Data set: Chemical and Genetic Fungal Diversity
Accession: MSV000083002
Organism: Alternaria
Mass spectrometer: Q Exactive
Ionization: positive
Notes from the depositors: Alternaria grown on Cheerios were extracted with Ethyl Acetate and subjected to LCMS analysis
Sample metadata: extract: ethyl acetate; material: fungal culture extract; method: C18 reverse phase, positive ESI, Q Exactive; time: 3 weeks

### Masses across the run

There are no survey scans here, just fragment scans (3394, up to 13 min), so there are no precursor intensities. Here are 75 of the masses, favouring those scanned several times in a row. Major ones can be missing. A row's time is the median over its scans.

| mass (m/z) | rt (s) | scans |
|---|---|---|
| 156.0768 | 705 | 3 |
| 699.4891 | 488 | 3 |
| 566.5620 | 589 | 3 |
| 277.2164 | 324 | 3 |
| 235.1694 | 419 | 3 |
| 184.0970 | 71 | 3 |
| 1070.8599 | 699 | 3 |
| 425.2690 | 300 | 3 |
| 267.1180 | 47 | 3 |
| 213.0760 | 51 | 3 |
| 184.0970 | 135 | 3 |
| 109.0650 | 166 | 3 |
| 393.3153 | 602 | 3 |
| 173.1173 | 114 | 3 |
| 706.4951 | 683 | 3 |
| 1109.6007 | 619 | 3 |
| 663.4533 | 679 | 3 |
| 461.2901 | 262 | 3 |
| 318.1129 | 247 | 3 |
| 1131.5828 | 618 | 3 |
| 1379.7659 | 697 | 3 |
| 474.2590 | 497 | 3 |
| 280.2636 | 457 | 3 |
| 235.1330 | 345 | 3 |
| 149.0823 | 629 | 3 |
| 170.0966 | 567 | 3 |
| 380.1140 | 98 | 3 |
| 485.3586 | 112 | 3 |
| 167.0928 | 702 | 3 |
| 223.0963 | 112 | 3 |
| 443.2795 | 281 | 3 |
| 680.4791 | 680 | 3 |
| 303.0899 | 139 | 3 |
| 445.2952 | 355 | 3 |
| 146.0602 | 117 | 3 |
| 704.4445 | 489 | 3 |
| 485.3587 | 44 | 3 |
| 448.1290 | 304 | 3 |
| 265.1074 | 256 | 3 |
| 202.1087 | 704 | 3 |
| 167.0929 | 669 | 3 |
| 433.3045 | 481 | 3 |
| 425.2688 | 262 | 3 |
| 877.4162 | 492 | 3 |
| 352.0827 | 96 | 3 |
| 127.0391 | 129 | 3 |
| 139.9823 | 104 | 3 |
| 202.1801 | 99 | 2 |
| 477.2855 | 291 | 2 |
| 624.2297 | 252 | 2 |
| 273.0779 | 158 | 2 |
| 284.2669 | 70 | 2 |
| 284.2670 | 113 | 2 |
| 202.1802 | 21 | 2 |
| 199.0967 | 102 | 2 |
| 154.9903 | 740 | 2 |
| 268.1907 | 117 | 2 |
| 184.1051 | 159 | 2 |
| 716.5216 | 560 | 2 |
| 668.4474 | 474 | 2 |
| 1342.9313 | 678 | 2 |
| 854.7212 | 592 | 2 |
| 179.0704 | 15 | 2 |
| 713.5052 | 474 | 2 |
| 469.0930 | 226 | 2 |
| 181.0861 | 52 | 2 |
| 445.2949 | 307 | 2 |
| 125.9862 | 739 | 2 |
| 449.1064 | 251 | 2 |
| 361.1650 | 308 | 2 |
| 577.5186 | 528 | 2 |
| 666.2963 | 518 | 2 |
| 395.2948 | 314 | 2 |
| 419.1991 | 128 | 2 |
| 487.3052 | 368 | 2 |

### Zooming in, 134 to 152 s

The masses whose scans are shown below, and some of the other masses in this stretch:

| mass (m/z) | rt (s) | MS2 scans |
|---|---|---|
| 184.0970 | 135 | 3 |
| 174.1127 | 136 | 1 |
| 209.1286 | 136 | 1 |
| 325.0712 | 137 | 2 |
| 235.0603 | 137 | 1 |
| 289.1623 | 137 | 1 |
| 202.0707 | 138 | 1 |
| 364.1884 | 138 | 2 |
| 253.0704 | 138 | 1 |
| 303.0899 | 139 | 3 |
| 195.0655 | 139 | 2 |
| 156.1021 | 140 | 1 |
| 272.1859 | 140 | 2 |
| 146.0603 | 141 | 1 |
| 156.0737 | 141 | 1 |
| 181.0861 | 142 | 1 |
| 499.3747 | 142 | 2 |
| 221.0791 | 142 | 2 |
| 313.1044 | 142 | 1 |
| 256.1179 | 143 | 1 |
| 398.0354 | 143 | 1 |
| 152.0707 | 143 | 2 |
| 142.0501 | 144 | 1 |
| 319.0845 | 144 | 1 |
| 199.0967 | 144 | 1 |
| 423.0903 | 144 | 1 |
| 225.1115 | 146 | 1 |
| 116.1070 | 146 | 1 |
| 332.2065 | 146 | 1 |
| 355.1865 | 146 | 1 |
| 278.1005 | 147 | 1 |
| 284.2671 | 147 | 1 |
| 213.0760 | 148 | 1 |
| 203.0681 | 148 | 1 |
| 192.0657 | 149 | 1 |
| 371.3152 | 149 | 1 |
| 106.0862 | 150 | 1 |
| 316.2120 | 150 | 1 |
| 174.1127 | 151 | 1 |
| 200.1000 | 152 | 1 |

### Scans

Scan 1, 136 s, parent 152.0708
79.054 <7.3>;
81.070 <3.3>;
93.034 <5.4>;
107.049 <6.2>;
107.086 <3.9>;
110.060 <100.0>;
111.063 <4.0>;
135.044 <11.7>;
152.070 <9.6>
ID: Ion formula C8H10NO2+; adduct and structure open. Confidence 1.00.
Peak formulas, by exact mass: 79.054 C6H7+ loss of C2H3NO2; 93.034 C6H5O+ loss of C2H5NO; 107.049 C7H7O+ loss of CH3NO; 110.060 C6H8NO+ loss of C2H2O; 135.044 C8H7O2+ loss of NH3; 152.070 C8H10NO2+ precursor

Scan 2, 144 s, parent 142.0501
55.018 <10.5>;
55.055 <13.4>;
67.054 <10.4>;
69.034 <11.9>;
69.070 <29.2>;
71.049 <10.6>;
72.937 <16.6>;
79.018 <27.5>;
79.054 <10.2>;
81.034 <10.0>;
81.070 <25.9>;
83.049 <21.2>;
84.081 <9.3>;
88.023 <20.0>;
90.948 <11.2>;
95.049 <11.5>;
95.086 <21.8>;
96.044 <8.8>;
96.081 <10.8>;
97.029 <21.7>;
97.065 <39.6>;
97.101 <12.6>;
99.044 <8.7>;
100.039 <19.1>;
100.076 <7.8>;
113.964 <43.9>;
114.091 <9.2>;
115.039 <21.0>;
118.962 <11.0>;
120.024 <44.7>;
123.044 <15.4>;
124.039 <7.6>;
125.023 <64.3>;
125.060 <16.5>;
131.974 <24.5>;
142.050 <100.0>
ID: Ion formula C6H8NO3+; adduct and structure open. A better scan would help confirm this.

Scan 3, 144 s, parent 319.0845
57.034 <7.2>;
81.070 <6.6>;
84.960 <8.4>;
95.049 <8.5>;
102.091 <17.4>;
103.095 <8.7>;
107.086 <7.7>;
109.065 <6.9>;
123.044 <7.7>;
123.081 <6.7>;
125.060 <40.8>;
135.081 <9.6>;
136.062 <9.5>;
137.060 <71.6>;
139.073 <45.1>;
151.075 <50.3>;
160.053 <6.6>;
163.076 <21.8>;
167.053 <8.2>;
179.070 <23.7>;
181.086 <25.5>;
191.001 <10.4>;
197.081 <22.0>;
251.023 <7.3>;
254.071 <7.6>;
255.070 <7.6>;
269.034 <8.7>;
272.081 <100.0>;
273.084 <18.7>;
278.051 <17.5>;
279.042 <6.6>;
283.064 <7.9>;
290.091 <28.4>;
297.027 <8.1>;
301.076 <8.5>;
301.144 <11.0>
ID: Ion C13H19O7S+, likely [M+H]+ of C13H18O7S; structure open. Confidence 0.81.
Peak formulas, by exact mass: 57.034 C3H5O+; 81.070 C6H9+; 95.049 C6H7O+; 107.086 C8H11+; 109.065 C7H9O+; 123.044 C7H7O2+; 123.081 C8H11O+; 125.060 C7H9O2+; 135.081 C9H11O+; 137.060 C8H9O2+; 151.075 C9H11O2+; 163.076 C10H11O2+; 167.053 C9H11OS+; 179.070 C10H11O3+; 181.086 C10H13O3+; 191.001 C6H7O5S+; 197.081 C10H13O4+; 251.023 C8H11O7S+ loss of C5H8; 283.064 C13H15O5S+ loss of 2 H2O

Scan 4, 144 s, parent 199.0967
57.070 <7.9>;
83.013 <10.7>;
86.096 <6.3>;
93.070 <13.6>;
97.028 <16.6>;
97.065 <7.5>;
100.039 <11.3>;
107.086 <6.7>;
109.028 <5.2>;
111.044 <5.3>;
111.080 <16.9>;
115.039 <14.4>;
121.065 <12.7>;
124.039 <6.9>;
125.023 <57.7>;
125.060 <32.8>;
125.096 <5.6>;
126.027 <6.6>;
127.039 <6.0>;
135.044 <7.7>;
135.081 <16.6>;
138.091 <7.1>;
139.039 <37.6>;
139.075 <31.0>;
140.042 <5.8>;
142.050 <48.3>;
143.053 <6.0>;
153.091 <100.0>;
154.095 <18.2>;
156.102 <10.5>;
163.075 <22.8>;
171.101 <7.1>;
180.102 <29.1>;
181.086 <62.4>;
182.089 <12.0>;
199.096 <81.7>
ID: Ion formula C10H15O4+; adduct and structure open. Confidence 1.00.
Peak formulas, by exact mass: 57.070 C4H9+; 83.013 C4H3O2+; 93.070 C7H9+; 97.028 C5H5O2+; 97.065 C6H9O+; 107.086 C8H11+ loss of C2H4O4; 109.028 C6H5O2+ loss of C4H10O2; 111.044 C6H7O2+ loss of C4H8O2; 111.080 C7H11O+ loss of C3H4O3; 115.039 C5H7O3+ loss of C5H8O; 121.065 C8H9O+ loss of C2H6O3; 125.023 C6H5O3+ loss of C4H10O; 125.060 C7H9O2+ loss of C3H6O2; 125.096 C8H13O+ loss of C2H2O3; 127.039 C6H7O3+ loss of C4H8O; 135.044 C8H7O2+; 135.081 C9H11O+ loss of CH2O2 + H2O; 139.039 C7H7O3+ loss of C3H8O; 139.075 C8H11O2+ loss of C2H4O2; 153.091 C9H13O2+ loss of CH2O2; 163.075 C10H11O2+ loss of 2 H2O; 171.101 C9H15O3+ loss of CO; 181.086 C10H13O3+ loss of H2O; 199.096 C10H15O4+ precursor

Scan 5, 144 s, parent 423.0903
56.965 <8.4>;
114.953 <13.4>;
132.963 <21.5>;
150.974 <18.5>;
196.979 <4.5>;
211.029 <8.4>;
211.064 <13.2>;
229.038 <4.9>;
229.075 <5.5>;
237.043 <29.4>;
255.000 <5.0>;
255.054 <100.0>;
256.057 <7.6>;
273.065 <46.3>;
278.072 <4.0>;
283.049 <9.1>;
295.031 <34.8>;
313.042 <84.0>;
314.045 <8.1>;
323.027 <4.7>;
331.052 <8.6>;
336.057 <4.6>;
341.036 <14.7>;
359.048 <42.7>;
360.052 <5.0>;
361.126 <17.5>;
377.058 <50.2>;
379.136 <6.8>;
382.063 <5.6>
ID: Likely metal adduct ion. Confidence 0.51.

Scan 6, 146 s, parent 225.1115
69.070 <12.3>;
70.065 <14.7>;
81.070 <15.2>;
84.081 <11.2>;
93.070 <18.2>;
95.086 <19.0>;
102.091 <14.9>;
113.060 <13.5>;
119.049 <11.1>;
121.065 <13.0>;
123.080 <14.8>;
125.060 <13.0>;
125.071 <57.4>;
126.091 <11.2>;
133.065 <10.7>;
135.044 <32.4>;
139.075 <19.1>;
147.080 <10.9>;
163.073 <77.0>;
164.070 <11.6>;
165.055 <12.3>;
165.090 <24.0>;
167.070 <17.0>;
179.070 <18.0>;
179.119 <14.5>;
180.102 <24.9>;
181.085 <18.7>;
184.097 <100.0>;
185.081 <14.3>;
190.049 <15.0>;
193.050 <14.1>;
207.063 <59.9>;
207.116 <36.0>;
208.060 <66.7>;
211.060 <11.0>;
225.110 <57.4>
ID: Precursor loses C2H6O to 179.070, C2H4O2 to 165.090, C5H8O4 to 93.070. By mass alone: 125.060 C7H9O2+, 123.080 C8H11O+, 121.065 C8H9O+, 113.060 C6H9O2+, 102.091 C5H12NO+, 95.086 C7H11+, 93.070 C7H9+, 84.081 C5H10N+, 81.070 C6H9+, 70.065 C4H8N+, 69.070 C5H9+.

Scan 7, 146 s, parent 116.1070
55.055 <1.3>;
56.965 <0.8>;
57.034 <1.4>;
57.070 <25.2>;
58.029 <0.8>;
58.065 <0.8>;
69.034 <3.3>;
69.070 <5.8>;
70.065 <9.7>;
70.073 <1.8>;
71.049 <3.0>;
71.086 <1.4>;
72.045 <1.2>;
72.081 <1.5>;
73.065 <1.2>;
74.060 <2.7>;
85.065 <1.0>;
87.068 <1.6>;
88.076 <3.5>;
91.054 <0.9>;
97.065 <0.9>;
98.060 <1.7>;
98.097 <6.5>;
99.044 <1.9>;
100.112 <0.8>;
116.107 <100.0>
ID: Ion formula C6H14NO+; adduct and structure open. Confidence 1.00.
Peak formulas, by exact mass: 55.055 C4H7+ loss of C2H7NO; 57.034 C3H5O+ loss of C3H9N; 57.070 C4H9+ loss of C2H5NO; 69.070 C5H9+ loss of CH5NO; 70.065 C4H8N+ loss of C2H6O; 71.049 C4H7O+ loss of C2H7N; 71.086 C5H11+ loss of CH3NO; 72.045 C3H6NO+ loss of C3H8; 72.081 C4H10N+ loss of C2H4O; 73.065 C4H9O+ loss of C2H5N; 74.060 C3H8NO+ loss of C3H6; 88.076 C4H10NO+ loss of C2H4; 98.097 C6H12N+ loss of H2O; 116.107 C6H14NO+ precursor

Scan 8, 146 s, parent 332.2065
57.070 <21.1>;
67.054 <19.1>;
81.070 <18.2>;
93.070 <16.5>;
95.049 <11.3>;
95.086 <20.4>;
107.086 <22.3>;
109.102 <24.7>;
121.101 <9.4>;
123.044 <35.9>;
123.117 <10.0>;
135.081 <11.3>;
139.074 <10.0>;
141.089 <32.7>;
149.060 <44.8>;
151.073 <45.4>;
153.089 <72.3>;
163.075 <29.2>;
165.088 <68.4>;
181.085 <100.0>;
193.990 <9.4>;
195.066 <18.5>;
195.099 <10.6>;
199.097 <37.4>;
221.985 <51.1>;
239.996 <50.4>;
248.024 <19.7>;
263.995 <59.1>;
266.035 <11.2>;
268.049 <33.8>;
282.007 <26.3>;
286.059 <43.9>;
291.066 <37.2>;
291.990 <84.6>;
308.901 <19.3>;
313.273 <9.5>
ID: Tentative composition C16H30NO6+. A better scan would help confirm this. Much of the strong signal is not assigned to this ion.

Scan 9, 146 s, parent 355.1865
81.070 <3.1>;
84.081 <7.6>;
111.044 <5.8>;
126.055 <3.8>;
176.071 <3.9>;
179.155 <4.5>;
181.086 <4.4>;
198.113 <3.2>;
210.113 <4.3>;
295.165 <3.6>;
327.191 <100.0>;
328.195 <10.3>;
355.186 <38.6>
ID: Ion formula C17H27N2O6+; adduct and structure open. Confidence 0.99.
Peak formulas, by exact mass: 84.081 C5H10N+; 111.044 C6H7O2+; 179.155 C11H19N2+; 181.086 C10H13O3+; 210.113 C11H16NO3+; 327.191 C16H27N2O5+ loss of CO; 355.186 C17H27N2O6+ precursor

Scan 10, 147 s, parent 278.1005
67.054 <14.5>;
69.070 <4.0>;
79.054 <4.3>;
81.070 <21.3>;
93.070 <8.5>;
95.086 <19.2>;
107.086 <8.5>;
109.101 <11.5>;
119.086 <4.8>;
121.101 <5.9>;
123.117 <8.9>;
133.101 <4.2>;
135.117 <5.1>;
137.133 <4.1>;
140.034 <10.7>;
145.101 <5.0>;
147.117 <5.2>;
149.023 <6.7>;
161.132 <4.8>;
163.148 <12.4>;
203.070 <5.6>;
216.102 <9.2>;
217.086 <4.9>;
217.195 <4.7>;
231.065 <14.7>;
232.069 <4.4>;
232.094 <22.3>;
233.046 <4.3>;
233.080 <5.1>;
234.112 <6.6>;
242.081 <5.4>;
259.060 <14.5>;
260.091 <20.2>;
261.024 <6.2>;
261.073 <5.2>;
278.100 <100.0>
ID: Tentative composition C12H17NNaO5+. A better scan would help confirm this. Confidence 0.71.
Peak formulas, by exact mass: 67.054 C5H7+; 69.070 C5H9+; 79.054 C6H7+; 81.070 C6H9+; 93.070 C7H9+; 95.086 C7H11+; 107.086 C8H11+; 109.101 C8H13+; 119.086 C9H11+; 121.101 C9H13+; 123.117 C9H15+; 133.101 C10H13+; 135.117 C10H15+; 137.133 C10H17+; 140.034 C6H6NO3+; 145.101 C11H13+; 147.117 C11H15+; 149.023 C8H5O3+; 203.070 C12H11O3+; 232.094 C11H15NNaO3+ loss of CH2O2; 261.073 C12H14NaO5+ loss of NH3; 278.100 C12H17NNaO5+ precursor

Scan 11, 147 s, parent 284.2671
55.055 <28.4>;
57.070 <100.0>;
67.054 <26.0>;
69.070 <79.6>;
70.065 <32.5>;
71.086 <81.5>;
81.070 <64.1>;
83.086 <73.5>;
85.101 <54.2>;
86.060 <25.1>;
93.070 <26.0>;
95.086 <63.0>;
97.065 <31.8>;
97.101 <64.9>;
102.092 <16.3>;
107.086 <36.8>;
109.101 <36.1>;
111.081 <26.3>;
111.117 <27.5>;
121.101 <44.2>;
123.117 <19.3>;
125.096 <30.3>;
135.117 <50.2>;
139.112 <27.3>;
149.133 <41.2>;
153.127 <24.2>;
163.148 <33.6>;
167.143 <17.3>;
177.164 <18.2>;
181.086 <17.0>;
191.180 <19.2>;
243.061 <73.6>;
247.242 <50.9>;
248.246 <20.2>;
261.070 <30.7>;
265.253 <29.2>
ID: By mass alone: 83.086 C6H11+, 81.070 C6H9+, 71.086 C5H11+, 70.065 C4H8N+, 69.070 C5H9+, 67.054 C5H7+, 57.070 C4H9+, 55.055 C4H7+.

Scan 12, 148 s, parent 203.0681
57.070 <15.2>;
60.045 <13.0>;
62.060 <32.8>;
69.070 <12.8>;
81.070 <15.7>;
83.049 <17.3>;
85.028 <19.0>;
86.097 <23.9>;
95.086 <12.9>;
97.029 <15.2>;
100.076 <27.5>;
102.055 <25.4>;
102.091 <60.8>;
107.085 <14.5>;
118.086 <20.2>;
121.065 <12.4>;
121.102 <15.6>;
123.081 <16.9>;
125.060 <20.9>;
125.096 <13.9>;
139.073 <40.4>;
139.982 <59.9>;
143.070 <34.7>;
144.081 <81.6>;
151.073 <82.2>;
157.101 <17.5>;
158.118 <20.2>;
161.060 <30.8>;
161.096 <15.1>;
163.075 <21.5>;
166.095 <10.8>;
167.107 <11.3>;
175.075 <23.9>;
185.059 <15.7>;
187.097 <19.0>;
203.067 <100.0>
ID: Precursor loses H2O to 185.059. By mass alone: 125.060 C7H9O2+, 123.081 C8H11O+, 121.065 C8H9O+, 107.085 C8H11+, 102.055 C4H8NO2+, 100.076 C5H10NO+, 97.029 C5H5O2+, 95.086 C7H11+, 86.097 C5H12N+, 85.028 C4H5O2+, 83.049 C5H7O+, 81.070 C6H9+, 69.070 C5H9+, 62.060 C2H8NO+, 60.045 C2H6NO+, 57.070 C4H9+.

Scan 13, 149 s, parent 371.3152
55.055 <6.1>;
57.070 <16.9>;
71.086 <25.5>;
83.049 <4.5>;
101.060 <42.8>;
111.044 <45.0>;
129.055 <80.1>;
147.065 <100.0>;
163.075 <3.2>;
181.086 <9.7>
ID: C22H42O4, seen as [M+H]+. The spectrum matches Di(2-ethylhexyl) adipate, CCCCC(CC)COC(=O)CCCCC(=O)OCC(CC)CCCC (MSI level 2). Compound class: Lipids and lipid-like molecules > Fatty Acyls.
Peak formulas, by exact mass: 55.055 C4H7+; 57.070 C4H9+ (piece *CCCC); 71.086 C5H11+; 101.060 C5H9O2+; 111.044 C6H7O2+; 129.055 C6H9O3+; 147.065 C6H11O4+

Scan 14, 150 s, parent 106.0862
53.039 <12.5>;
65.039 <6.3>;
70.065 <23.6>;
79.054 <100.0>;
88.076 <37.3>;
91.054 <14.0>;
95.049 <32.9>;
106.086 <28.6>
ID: Ion formula C4H12NO2+; adduct and structure open. Much of the strong signal is not assigned to this ion.

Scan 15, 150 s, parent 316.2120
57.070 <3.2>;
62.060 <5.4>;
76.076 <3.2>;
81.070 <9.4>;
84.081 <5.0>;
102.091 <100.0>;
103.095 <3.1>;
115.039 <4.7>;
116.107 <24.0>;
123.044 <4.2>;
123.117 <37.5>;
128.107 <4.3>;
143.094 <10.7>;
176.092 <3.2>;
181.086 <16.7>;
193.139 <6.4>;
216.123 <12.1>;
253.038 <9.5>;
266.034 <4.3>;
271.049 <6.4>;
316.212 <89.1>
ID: Tentatively COC(=O)CCC(=O)OCCN1C(C)(C)CC(O)CC1(C)C or a related isomer (C16H29NO5, [M+H]+). Confidence 0.52.
Candidates for C16H29NO5 [M+H]+, with the chance of each: COC(=O)CCC(=O)OCCN1C(C)(C)CC(O)CC1(C)C, p=20%; C=C(CC(=O)OC)OOCCN1C(C)(C)CC(O)CC1(C)C, p=6%; COC(=O)CCC(=O)OCCN1C(C)(C)CCC(O)C1(C)C, p=5%; COC(=O)CCC(=O)OC1CC(C)(C)N(CCO)C(C)(C)C1 (in silico), p=3%; not listed, p=66%
Peak formulas, by exact mass: 62.060 C2H8NO+; 81.070 C6H9+; 84.081 C5H10N+; 102.091 C5H12NO+; 115.039 C5H7O3+; 116.107 C6H14NO+; 123.044 C7H7O2+; 123.117 C9H15+; 128.107 C7H14NO+; 216.123 C10H18NO4+; 316.212 C16H30NO5+ precursor

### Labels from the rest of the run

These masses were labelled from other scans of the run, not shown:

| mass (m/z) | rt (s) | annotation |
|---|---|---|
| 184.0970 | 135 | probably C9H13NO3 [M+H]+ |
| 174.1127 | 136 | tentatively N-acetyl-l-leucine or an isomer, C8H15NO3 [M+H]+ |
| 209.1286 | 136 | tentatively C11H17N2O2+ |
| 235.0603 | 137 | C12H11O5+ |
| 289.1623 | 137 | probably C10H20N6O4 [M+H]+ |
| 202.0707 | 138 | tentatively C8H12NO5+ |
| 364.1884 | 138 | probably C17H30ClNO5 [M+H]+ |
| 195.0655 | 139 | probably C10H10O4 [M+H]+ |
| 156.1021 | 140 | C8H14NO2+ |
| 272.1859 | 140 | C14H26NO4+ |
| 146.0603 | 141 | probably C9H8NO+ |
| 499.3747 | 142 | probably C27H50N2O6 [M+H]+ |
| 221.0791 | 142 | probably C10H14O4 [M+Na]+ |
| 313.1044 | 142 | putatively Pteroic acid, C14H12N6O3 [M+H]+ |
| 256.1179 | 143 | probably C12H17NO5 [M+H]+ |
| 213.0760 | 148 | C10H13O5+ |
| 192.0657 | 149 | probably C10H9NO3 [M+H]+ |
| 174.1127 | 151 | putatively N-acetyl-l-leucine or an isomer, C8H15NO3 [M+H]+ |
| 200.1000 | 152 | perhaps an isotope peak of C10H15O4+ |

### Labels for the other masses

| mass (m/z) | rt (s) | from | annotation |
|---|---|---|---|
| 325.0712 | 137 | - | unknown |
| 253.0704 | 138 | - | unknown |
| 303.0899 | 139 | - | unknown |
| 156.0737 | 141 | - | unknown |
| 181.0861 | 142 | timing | probably [M+H-H2O]+ of the molecule that gives 221.0791 (C10H14O4) |
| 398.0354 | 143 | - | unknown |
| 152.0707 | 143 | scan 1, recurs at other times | C8H10NO2+ (perhaps background, or a peak's tail) |
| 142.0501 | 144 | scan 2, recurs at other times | probably C6H8NO3+ (perhaps background, or a peak's tail) |
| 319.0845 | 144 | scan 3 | probably C13H18O7S [M+H]+ |
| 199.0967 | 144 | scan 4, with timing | probably [M+H]+ of the molecule that gives 221.0791 (C10H14O4) |
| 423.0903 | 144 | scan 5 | probably a metal adduct ion |
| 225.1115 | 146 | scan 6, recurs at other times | unknown (perhaps background, or a peak's tail) |
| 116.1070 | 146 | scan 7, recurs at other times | C6H14NO+ (perhaps background, or a peak's tail) |
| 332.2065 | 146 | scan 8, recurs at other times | tentatively C16H30NO6+ (the spectrum may be mixed) (perhaps background, or a peak's tail) |
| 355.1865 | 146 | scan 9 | C17H27N2O6+ |
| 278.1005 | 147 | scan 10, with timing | probably [M+Na]+ of the molecule that gives 256.1179 (C12H17NO5) |
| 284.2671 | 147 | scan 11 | unknown |
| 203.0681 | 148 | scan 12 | unknown |
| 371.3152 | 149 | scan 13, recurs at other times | putatively Di(2-ethylhexyl) adipate, C22H42O4 [M+H]+, usually a lab contaminant (perhaps background, or a peak's tail) |
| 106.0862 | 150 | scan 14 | probably C4H12NO2+ (the spectrum may be mixed) |
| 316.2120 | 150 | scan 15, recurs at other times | tentatively COC(=O)CCC(=O)OCCN1C(C)(C)CC(O)CC1(C)C or an isomer, C16H29NO5 [M+H]+, usually a lab contaminant (perhaps background, or a peak's tail) |

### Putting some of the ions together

- At 142 s, 3 masses probably come from one molecule, C10H14O4: 221.0791 [M+Na]+, 199.0967 [M+H]+ and 181.0861 [M+H-H2O]+.
- At 143 s, 2 masses probably come from one molecule, C12H17NO5: 256.1179 [M+H]+ and 278.1005 [M+Na]+.